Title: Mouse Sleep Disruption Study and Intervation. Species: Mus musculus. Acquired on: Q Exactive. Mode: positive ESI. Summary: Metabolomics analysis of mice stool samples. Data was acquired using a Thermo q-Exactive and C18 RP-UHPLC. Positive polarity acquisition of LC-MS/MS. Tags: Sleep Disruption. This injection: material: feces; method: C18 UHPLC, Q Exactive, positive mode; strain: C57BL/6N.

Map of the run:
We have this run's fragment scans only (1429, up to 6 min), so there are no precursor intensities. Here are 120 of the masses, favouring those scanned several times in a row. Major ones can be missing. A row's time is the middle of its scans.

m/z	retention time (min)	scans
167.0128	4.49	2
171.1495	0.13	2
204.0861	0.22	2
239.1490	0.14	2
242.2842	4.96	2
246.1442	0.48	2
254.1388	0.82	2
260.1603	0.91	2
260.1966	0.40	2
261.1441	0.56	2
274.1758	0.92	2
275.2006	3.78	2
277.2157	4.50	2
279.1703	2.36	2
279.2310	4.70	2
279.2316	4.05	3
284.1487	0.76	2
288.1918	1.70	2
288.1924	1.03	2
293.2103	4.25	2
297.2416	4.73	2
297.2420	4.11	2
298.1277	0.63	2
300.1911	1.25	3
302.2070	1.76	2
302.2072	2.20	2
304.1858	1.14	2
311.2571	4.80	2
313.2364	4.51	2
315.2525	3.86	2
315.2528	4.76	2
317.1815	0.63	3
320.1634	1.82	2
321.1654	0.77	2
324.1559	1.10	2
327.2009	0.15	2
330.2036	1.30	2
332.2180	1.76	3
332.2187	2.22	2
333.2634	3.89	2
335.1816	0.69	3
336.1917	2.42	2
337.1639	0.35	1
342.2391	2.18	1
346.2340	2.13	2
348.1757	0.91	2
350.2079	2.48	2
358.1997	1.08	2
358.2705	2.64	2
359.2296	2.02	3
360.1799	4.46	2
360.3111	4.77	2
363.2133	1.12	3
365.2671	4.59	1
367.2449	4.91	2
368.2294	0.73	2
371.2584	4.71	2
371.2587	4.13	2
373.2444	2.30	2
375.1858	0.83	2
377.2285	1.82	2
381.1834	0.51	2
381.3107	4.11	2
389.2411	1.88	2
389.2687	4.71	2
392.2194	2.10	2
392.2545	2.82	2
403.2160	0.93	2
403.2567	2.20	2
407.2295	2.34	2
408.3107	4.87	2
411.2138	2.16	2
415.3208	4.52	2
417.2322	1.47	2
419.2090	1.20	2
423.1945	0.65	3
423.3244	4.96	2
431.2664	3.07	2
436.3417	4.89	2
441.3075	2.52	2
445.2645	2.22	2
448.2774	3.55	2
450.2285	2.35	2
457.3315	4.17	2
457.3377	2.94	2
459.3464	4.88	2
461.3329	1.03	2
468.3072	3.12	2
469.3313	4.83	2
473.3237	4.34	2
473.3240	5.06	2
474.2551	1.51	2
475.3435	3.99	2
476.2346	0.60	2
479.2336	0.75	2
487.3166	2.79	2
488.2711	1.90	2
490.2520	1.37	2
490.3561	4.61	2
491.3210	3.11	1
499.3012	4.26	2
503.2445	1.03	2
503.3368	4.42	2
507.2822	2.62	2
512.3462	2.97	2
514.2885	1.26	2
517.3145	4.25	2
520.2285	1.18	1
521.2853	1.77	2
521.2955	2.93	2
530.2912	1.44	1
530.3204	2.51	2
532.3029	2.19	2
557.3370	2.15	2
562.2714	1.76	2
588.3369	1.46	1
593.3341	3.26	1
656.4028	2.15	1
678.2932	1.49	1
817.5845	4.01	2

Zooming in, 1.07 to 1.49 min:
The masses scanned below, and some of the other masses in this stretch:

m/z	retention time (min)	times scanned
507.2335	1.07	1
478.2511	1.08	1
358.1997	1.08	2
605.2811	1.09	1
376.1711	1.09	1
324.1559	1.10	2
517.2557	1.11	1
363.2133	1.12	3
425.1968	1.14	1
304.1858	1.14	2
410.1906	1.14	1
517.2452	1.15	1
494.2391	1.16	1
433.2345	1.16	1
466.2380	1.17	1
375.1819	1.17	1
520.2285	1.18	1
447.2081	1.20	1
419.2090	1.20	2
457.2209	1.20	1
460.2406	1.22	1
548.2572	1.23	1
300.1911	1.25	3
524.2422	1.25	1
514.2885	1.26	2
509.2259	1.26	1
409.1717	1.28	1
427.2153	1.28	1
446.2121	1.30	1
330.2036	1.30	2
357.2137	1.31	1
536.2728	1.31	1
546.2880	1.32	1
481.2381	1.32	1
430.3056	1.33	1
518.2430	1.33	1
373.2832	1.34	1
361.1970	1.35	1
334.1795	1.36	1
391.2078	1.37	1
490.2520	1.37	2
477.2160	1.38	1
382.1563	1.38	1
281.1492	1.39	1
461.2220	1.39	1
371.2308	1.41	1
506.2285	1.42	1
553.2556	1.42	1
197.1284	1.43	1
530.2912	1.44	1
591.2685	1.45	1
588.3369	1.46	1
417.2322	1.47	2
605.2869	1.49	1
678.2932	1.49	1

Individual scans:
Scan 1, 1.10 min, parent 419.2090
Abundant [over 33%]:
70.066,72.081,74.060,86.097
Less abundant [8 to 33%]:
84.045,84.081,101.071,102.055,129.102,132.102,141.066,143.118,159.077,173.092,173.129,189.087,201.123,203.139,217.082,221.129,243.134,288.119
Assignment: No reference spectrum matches. Formula: undetermined. Low-mass fragments fit 173.092 C7H13N2O3+, 159.077 C6H11N2O3+, 141.066 C6H9N2O2+, 102.055 C4H8NO2+, 101.071 C4H9N2O+, 86.097 C5H12N+, 84.081 C5H10N+, 84.045 C4H6NO+, 74.060 C3H8NO+, 72.081 C4H10N+, 70.066 C4H8N+. Possible markers: 86.097 (leucine or isoleucine immonium), 84.081 (lysine or pipecolate immonium), 84.045 (glutamate or glutamine fragment).

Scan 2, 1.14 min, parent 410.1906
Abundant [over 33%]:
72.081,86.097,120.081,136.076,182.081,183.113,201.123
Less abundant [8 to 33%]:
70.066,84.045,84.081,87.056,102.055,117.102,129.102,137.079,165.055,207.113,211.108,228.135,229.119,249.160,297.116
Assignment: Composition C19H28N3O7+; not identified further. (p = 1.00). Likely class: Polypeptides.
Fragment ions:
- 70.066 C4H8N+
- 72.081 C4H10N+
- 84.045 C4H6NO+
- 84.081 C5H10N+
- 86.097 C5H12N+
- 87.056 C3H7N2O+
- 102.055 C4H8NO2+
- 117.102 C5H13N2O+
- 136.076 C8H10NO+
- 165.055 C9H9O3+
- 182.081 C9H12NO3+
- 183.113 C9H15N2O2+
- 201.123 C9H17N2O3+
- 207.113 C11H15N2O2+
- 211.108 C10H15N2O3+
- 228.135 C10H18N3O3+
- 229.119 C10H17N2O4+
- 249.160 C14H21N2O2+

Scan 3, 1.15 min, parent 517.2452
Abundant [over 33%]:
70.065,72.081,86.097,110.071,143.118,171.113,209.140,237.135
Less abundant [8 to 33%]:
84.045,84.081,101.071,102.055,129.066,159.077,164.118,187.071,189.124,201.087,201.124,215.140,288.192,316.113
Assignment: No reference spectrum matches. Formula: undetermined. Low-mass fragments fit 129.066 C5H9N2O2+, 102.055 C4H8NO2+, 101.071 C4H9N2O+, 86.097 C5H12N+, 84.081 C5H10N+, 84.045 C4H6NO+, 72.081 C4H10N+, 70.065 C4H8N+. Possible markers: 86.097 (leucine or isoleucine immonium), 84.081 (lysine or pipecolate immonium), 84.045 (glutamate or glutamine fragment).

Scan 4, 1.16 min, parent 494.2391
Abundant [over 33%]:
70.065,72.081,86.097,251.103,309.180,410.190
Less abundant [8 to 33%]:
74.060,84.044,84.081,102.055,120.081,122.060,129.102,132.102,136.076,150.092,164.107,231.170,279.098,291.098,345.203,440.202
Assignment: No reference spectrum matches. Formula: undetermined. Low-mass fragments fit 150.092 C9H12NO+, 122.060 C7H8NO+, 102.055 C4H8NO2+, 86.097 C5H12N+, 84.081 C5H10N+, 84.044 C4H6NO+, 74.060 C3H8NO+, 72.081 C4H10N+, 70.065 C4H8N+. Possible markers: 86.097 (leucine or isoleucine immonium), 84.081 (lysine or pipecolate immonium), 84.044 (glutamate or glutamine fragment).

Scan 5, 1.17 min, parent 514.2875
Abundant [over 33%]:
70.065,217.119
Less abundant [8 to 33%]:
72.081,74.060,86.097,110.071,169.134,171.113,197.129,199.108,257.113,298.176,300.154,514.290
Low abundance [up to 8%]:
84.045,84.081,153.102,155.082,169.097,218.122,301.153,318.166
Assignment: Ion C23H40N5O8+, likely [M+H]+ of C23H39N5O8; structure open. (p = 0.97). Likely class: Peptidomimetics.
Fragment ions:
- 70.065 C4H8N+
- 72.081 C4H10N+
- 74.060 C3H8NO+
- 84.045 C4H6NO+
- 84.081 C5H10N+
- 86.097 C5H12N+
- 110.071 C5H8N3+
- 153.102 C8H13N2O+
- 155.082 C7H11N2O2+
- 169.097 C8H13N2O2+
- 169.134 C9H17N2O+
- 171.113 C8H15N2O2+
- 197.129 C10H17N2O2+
- 199.108 C9H15N2O3+
- 217.119 C9H17N2O4+
- 257.113 C11H17N2O5+
- 298.176 C14H24N3O4+
- 300.154 C13H22N3O5+
- 318.166 C13H24N3O6+
- 514.290 C23H40N5O8+ precursor
Candidates for C23H39N5O8 [M+H]+, with the chance of each:
- CC(C)C(N)C(=O)N1CCCC1C(=O)NC(C(=O)N1CCCC1C(=O)NC(C(=O)O)C(C)O)C(C)O (in silico), p=19%
- other, p=81%

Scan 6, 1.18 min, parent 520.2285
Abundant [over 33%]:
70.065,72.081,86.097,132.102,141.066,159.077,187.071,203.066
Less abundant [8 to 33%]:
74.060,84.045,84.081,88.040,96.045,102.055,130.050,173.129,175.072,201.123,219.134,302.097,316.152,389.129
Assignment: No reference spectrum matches. Candidate ion formulas, none certain: C25H34N3O9+, score 0.11. Low-mass fragments fit 159.077 C6H11N2O3+, 141.066 C6H9N2O2+, 130.050 C5H8NO3+, 102.055 C4H8NO2+, 88.040 C3H6NO2+, 86.097 C5H12N+, 84.081 C5H10N+, 84.045 C4H6NO+, 74.060 C3H8NO+, 72.081 C4H10N+, 70.065 C4H8N+. Possible markers: 86.097 (leucine or isoleucine immonium), 84.081 (lysine or pipecolate immonium), 84.045 (glutamate or glutamine fragment).

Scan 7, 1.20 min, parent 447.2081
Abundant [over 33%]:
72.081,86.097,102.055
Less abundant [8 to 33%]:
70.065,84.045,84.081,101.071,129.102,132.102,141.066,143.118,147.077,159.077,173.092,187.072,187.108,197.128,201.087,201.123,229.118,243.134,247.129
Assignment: Ion C18H31N4O9+, likely [M+H]+ of C18H30N4O9; structure open. (p = 0.93).
Fragment ions:
- 70.065 C4H8N+
- 72.081 C4H10N+
- 84.045 C4H6NO+
- 84.081 C5H10N+
- 86.097 C5H12N+
- 101.071 C4H9N2O+
- 102.055 C4H8NO2+
- 132.102 C6H14NO2+
- 141.066 C6H9N2O2+
- 143.118 C7H15N2O+
- 147.077 C5H11N2O3+
- 159.077 C6H11N2O3+
- 173.092 C7H13N2O3+
- 187.072 C7H11N2O4+
- 187.108 C8H15N2O3+
- 197.128 C10H17N2O2+
- 201.087 C8H13N2O4+
- 201.123 C9H17N2O3+
- 229.118 C10H17N2O4+
- 243.134 C11H19N2O4+
- 247.129 C10H19N2O5+

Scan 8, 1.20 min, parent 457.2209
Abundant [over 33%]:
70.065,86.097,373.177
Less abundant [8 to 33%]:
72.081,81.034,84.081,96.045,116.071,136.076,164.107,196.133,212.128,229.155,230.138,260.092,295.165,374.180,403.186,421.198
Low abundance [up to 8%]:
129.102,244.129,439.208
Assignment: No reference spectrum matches. Formula: undetermined. Low-mass fragments fit 164.107 C10H14NO+, 116.071 C5H10NO2+, 86.097 C5H12N+, 84.081 C5H10N+, 81.034 C5H5O+, 72.081 C4H10N+, 70.065 C4H8N+. Possible markers: 86.097 (leucine or isoleucine immonium), 70.065 (proline immonium).

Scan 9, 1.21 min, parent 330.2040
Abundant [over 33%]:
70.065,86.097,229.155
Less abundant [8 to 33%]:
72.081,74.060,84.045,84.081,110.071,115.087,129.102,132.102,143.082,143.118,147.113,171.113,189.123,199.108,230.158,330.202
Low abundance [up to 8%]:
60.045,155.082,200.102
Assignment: Ion C15H28N3O5+, likely [M+H]+ of C15H27N3O5; structure open. A better scan would help confirm this. (p = 0.83).
Fragment ions:
- 60.045 C2H6NO+
- 70.065 C4H8N+
- 72.081 C4H10N+
- 74.060 C3H8NO+
- 84.045 C4H6NO+
- 84.081 C5H10N+
- 86.097 C5H12N+
- 110.071 C5H8N3+
- 115.087 C5H11N2O+
- 132.102 C6H14NO2+
- 143.082 C6H11N2O2+
- 143.118 C7H15N2O+
- 147.113 C6H15N2O2+
- 155.082 C7H11N2O2+
- 171.113 C8H15N2O2+
- 189.123 C8H17N2O3+
- 199.108 C9H15N2O3+
- 229.155 C11H21N2O3+
- 330.202 C15H28N3O5+ precursor
Candidates for C15H27N3O5 [M+H]+, with the chance of each:
- Thr-Pro-Ile, CCC(C)C(NC(=O)C1CCCN1C(=O)C(N)C(C)O)C(=O)O, p=11%
- Thr-Pro-Leu, CC(C)CC(NC(=O)C1CCCN1C(=O)C(N)C(C)O)C(=O)O, p=3%
- other, p=86%

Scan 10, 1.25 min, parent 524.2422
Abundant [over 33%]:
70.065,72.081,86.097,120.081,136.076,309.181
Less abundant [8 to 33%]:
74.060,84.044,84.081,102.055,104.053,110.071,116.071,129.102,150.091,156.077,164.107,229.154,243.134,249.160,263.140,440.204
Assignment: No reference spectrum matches. Candidate ion formulas, none certain: C25H38N3O7S+, score 0.08. Low-mass fragments fit 156.077 C6H10N3O2+, 116.071 C5H10NO2+, 102.055 C4H8NO2+, 86.097 C5H12N+, 84.081 C5H10N+, 84.044 C4H6NO+, 74.060 C3H8NO+, 72.081 C4H10N+, 70.065 C4H8N+. Possible markers: 86.097 (leucine or isoleucine immonium), 84.081 (lysine or pipecolate immonium), 84.044 (glutamate or glutamine fragment).

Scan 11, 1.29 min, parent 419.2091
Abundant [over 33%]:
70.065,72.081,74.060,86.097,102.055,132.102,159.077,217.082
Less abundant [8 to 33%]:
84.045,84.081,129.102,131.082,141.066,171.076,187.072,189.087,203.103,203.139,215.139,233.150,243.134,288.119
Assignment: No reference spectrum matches. Formula: undetermined. Low-mass fragments fit 171.076 C7H11N2O3+, 141.066 C6H9N2O2+, 131.082 C5H11N2O2+, 102.055 C4H8NO2+, 86.097 C5H12N+, 84.081 C5H10N+, 84.045 C4H6NO+, 74.060 C3H8NO+, 72.081 C4H10N+, 70.065 C4H8N+. Possible markers: 86.097 (leucine or isoleucine immonium), 84.081 (lysine or pipecolate immonium), 84.045 (glutamate or glutamine fragment).

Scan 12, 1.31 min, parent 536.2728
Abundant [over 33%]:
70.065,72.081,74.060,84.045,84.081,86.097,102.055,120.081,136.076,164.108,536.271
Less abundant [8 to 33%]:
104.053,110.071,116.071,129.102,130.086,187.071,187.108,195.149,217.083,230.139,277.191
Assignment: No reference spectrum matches. Formula: undetermined. Low-mass fragments fit 164.108 C10H14NO+, 116.071 C5H10NO2+, 102.055 C4H8NO2+, 86.097 C5H12N+, 84.081 C5H10N+, 84.045 C4H6NO+, 74.060 C3H8NO+, 72.081 C4H10N+, 70.065 C4H8N+. Possible markers: 86.097 (leucine or isoleucine immonium), 84.081 (lysine or pipecolate immonium), 84.045 (glutamate or glutamine fragment).

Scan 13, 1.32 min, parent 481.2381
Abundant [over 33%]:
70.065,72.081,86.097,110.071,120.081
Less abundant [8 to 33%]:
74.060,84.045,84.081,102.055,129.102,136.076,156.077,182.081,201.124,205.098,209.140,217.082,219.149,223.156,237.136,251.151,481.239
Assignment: Ion C19H34N6NaO7+, likely [M+Na]+ of C19H34N6O7; structure open. This ion alone may not settle the call. (p = 0.80).
Fragment ions:
- 70.065 C4H8N+
- 72.081 C4H10N+
- 74.060 C3H8NO+
- 84.045 C4H6NO+
- 84.081 C5H10N+
- 86.097 C5H12N+
- 102.055 C4H8NO2+
- 110.071 C5H8N3+
- 136.076 C8H10NO+
- 156.077 C6H10N3O2+
- 182.081 C9H12NO3+
- 201.124 C9H17N2O3+
- 205.098 C11H13N2O2+
- 209.140 C10H17N4O+
- 219.149 C13H19N2O+
- 223.156 C11H19N4O+
- 481.239 C19H34N6NaO7+ precursor

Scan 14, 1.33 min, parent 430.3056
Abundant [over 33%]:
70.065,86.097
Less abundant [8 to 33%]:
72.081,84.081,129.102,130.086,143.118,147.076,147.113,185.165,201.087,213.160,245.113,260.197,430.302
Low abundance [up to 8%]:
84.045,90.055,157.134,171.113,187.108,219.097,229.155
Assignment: Ion C20H40N5O5+, likely [M+H]+ of C20H39N5O5; structure open. (p = 0.95). Likely class: Polypeptides.
Fragment ions:
- 70.065 C4H8N+
- 72.081 C4H10N+
- 84.045 C4H6NO+
- 84.081 C5H10N+
- 86.097 C5H12N+
- 90.055 C3H8NO2+
- 130.086 C6H12NO2+
- 143.118 C7H15N2O+
- 147.076 C5H11N2O3+
- 147.113 C6H15N2O2+
- 157.134 C8H17N2O+
- 171.113 C8H15N2O2+
- 185.165 C10H21N2O+
- 187.108 C8H15N2O3+
- 201.087 C8H13N2O4+
- 213.160 C11H21N2O2+
- 219.097 C8H15N2O5+
- 229.155 C11H21N2O3+
- 245.113 C10H17N2O5+
- 260.197 C12H26N3O3+
- 430.302 C20H40N5O5+ precursor

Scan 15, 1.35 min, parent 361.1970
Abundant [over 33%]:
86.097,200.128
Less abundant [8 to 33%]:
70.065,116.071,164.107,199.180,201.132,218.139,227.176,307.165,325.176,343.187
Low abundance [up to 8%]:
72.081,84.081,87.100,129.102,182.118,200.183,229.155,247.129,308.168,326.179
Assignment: Ion C16H29N2O7+, likely [M+H]+ of C16H28N2O7; structure open. (p = 0.90). Likely class: Carboxylic acids and derivatives.
Fragment ions:
- 70.065 C4H8N+
- 72.081 C4H10N+
- 84.081 C5H10N+
- 86.097 C5H12N+
- 116.071 C5H10NO2+
- 164.107 C10H14NO+
- 182.118 C10H16NO2+
- 199.180 C11H23N2O+
- 200.128 C10H18NO3+
- 218.139 C10H20NO4+
- 227.176 C12H23N2O2+
- 229.155 C11H21N2O3+
- 247.129 C10H19N2O5+
- 307.165 C16H23N2O4+
- 325.176 C16H25N2O5+
- 343.187 C16H27N2O6+

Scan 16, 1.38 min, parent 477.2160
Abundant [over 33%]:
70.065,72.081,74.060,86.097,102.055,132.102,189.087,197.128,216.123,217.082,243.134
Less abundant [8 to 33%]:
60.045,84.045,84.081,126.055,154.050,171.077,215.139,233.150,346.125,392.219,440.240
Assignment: Tentative composition C19H33N4O10+. (p = 0.65).
Fragment ions:
- 60.045 C2H6NO+
- 70.065 C4H8N+
- 72.081 C4H10N+
- 74.060 C3H8NO+
- 84.045 C4H6NO+
- 84.081 C5H10N+
- 86.097 C5H12N+
- 102.055 C4H8NO2+
- 126.055 C6H8NO2+
- 132.102 C6H14NO2+
- 154.050 C7H8NO3+
- 171.077 C7H11N2O3+
- 189.087 C7H13N2O4+
- 197.128 C10H17N2O2+
- 215.139 C10H19N2O3+
- 216.123 C10H18NO4+
- 217.082 C8H13N2O5+
- 233.150 C10H21N2O4+
- 243.134 C11H19N2O4+
- 346.125 C13H20N3O8+

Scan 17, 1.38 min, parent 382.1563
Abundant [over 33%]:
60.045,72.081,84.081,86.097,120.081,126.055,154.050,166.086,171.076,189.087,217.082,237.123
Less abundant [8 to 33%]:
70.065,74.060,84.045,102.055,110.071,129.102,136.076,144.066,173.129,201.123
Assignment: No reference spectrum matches. Candidate ion formulas, none certain: C12H24N5O9+, score 0.09. Low-mass fragments fit 171.076 C7H11N2O3+, 144.066 C6H10NO3+, 102.055 C4H8NO2+, 86.097 C5H12N+, 84.081 C5H10N+, 84.045 C4H6NO+, 74.060 C3H8NO+, 72.081 C4H10N+, 70.065 C4H8N+, 60.045 C2H6NO+. Possible markers: 86.097 (leucine or isoleucine immonium), 84.081 (lysine or pipecolate immonium), 84.045 (glutamate or glutamine fragment).

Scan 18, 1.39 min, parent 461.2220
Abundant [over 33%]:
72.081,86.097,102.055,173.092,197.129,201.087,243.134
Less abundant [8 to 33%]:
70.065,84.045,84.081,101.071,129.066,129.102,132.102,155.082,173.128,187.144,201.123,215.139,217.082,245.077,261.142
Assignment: Ion C19H33N4O9+, likely [M+H]+ of C19H32N4O9; structure open. (p = 0.94).
Fragment ions:
- 70.065 C4H8N+
- 72.081 C4H10N+
- 84.045 C4H6NO+
- 84.081 C5H10N+
- 86.097 C5H12N+
- 101.071 C4H9N2O+
- 102.055 C4H8NO2+
- 129.066 C5H9N2O2+
- 132.102 C6H14NO2+
- 155.082 C7H11N2O2+
- 173.092 C7H13N2O3+
- 173.128 C8H17N2O2+
- 187.144 C9H19N2O2+
- 197.129 C10H17N2O2+
- 201.087 C8H13N2O4+
- 201.123 C9H17N2O3+
- 215.139 C10H19N2O3+
- 217.082 C8H13N2O5+
- 243.134 C11H19N2O4+
- 245.077 C9H13N2O6+

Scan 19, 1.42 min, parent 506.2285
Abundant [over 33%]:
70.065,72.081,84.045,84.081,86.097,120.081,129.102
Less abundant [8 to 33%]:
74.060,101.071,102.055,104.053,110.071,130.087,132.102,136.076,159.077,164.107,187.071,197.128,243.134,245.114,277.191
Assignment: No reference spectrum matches. Formula: undetermined. Low-mass fragments fit 164.107 C10H14NO+, 159.077 C6H11N2O3+, 130.087 C6H12NO2+, 102.055 C4H8NO2+, 101.071 C4H9N2O+, 86.097 C5H12N+, 84.081 C5H10N+, 84.045 C4H6NO+, 74.060 C3H8NO+, 72.081 C4H10N+, 70.065 C4H8N+. Possible markers: 86.097 (leucine or isoleucine immonium), 84.081 (lysine or pipecolate immonium), 84.045 (glutamate or glutamine fragment).

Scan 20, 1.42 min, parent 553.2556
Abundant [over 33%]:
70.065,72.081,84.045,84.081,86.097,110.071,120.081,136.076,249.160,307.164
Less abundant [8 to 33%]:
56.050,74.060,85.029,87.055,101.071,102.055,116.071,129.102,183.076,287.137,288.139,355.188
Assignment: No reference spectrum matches. Formula: undetermined. Low-mass fragments fit 116.071 C5H10NO2+, 102.055 C4H8NO2+, 101.071 C4H9N2O+, 87.055 C3H7N2O+, 86.097 C5H12N+, 85.029 C4H5O2+, 84.081 C5H10N+, 84.045 C4H6NO+, 74.060 C3H8NO+, 72.081 C4H10N+, 70.065 C4H8N+, 56.050 C3H6N+. Possible markers: 86.097 (leucine or isoleucine immonium), 84.081 (lysine or pipecolate immonium), 84.045 (glutamate or glutamine fragment).

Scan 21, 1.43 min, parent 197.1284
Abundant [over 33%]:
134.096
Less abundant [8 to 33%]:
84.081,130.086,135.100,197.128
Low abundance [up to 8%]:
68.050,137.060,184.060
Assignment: Composition C10H17N2O2+; not identified further. (p = 1.00).
Fragment ions:
- 84.081 C5H10N+
- 130.086 C6H12NO2+
- 134.096 C9H12N+
- 137.060 C8H9O2+
- 197.128 C10H17N2O2+ precursor

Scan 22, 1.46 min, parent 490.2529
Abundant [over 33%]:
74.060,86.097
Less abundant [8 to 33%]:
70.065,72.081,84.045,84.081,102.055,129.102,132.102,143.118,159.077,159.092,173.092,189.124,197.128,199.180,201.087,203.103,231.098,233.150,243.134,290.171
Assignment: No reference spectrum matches. Formula: undetermined. Low-mass fragments fit 173.092 C7H13N2O3+, 159.092 C10H11N2+, 159.077 C6H11N2O3+, 102.055 C4H8NO2+, 86.097 C5H12N+, 84.081 C5H10N+, 84.045 C4H6NO+, 74.060 C3H8NO+, 72.081 C4H10N+, 70.065 C4H8N+. Possible markers: 86.097 (leucine or isoleucine immonium), 84.045 (glutamate or glutamine fragment), 70.065 (proline immonium).

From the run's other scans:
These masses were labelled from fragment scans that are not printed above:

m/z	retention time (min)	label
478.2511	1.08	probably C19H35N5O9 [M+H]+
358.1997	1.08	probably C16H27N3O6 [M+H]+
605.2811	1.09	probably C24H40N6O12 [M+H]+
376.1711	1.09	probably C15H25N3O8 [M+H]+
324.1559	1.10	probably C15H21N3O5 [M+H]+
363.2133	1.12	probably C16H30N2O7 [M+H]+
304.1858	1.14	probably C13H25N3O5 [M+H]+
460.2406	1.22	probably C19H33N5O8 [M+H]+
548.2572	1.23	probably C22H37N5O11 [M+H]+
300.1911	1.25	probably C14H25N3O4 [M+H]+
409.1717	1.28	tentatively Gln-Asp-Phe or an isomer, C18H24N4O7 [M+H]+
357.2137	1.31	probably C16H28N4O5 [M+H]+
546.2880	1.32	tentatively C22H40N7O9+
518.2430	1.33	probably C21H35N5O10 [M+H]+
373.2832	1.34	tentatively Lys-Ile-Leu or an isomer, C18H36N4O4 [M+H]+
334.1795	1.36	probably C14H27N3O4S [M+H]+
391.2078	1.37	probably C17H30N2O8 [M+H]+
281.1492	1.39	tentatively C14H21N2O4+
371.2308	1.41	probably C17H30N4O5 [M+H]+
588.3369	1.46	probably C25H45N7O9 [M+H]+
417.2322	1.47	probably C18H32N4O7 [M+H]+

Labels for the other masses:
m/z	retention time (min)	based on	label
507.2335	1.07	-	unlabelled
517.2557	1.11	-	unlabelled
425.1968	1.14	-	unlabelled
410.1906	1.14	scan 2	C19H28N3O7+
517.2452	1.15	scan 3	unlabelled
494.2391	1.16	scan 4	unlabelled
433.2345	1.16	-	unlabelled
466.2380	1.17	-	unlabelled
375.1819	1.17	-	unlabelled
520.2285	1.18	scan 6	unlabelled
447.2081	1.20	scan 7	probably C18H30N4O9 [M+H]+
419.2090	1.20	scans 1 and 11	unlabelled
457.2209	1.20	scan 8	unlabelled
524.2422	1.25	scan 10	unlabelled
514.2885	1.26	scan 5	probably C23H39N5O8 [M+H]+
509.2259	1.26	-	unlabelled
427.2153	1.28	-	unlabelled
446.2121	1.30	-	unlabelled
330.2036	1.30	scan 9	probably C15H27N3O5 [M+H]+
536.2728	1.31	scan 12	unlabelled
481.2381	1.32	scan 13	probably C19H34N6O7 [M+Na]+
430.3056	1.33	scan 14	probably C20H39N5O5 [M+H]+
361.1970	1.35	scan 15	probably C16H28N2O7 [M+H]+
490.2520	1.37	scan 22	unlabelled
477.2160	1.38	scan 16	tentatively C19H33N4O10+
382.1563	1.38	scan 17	unlabelled
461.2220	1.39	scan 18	probably C19H32N4O9 [M+H]+
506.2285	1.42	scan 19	unlabelled
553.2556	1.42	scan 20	unlabelled
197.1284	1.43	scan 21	C10H17N2O2+
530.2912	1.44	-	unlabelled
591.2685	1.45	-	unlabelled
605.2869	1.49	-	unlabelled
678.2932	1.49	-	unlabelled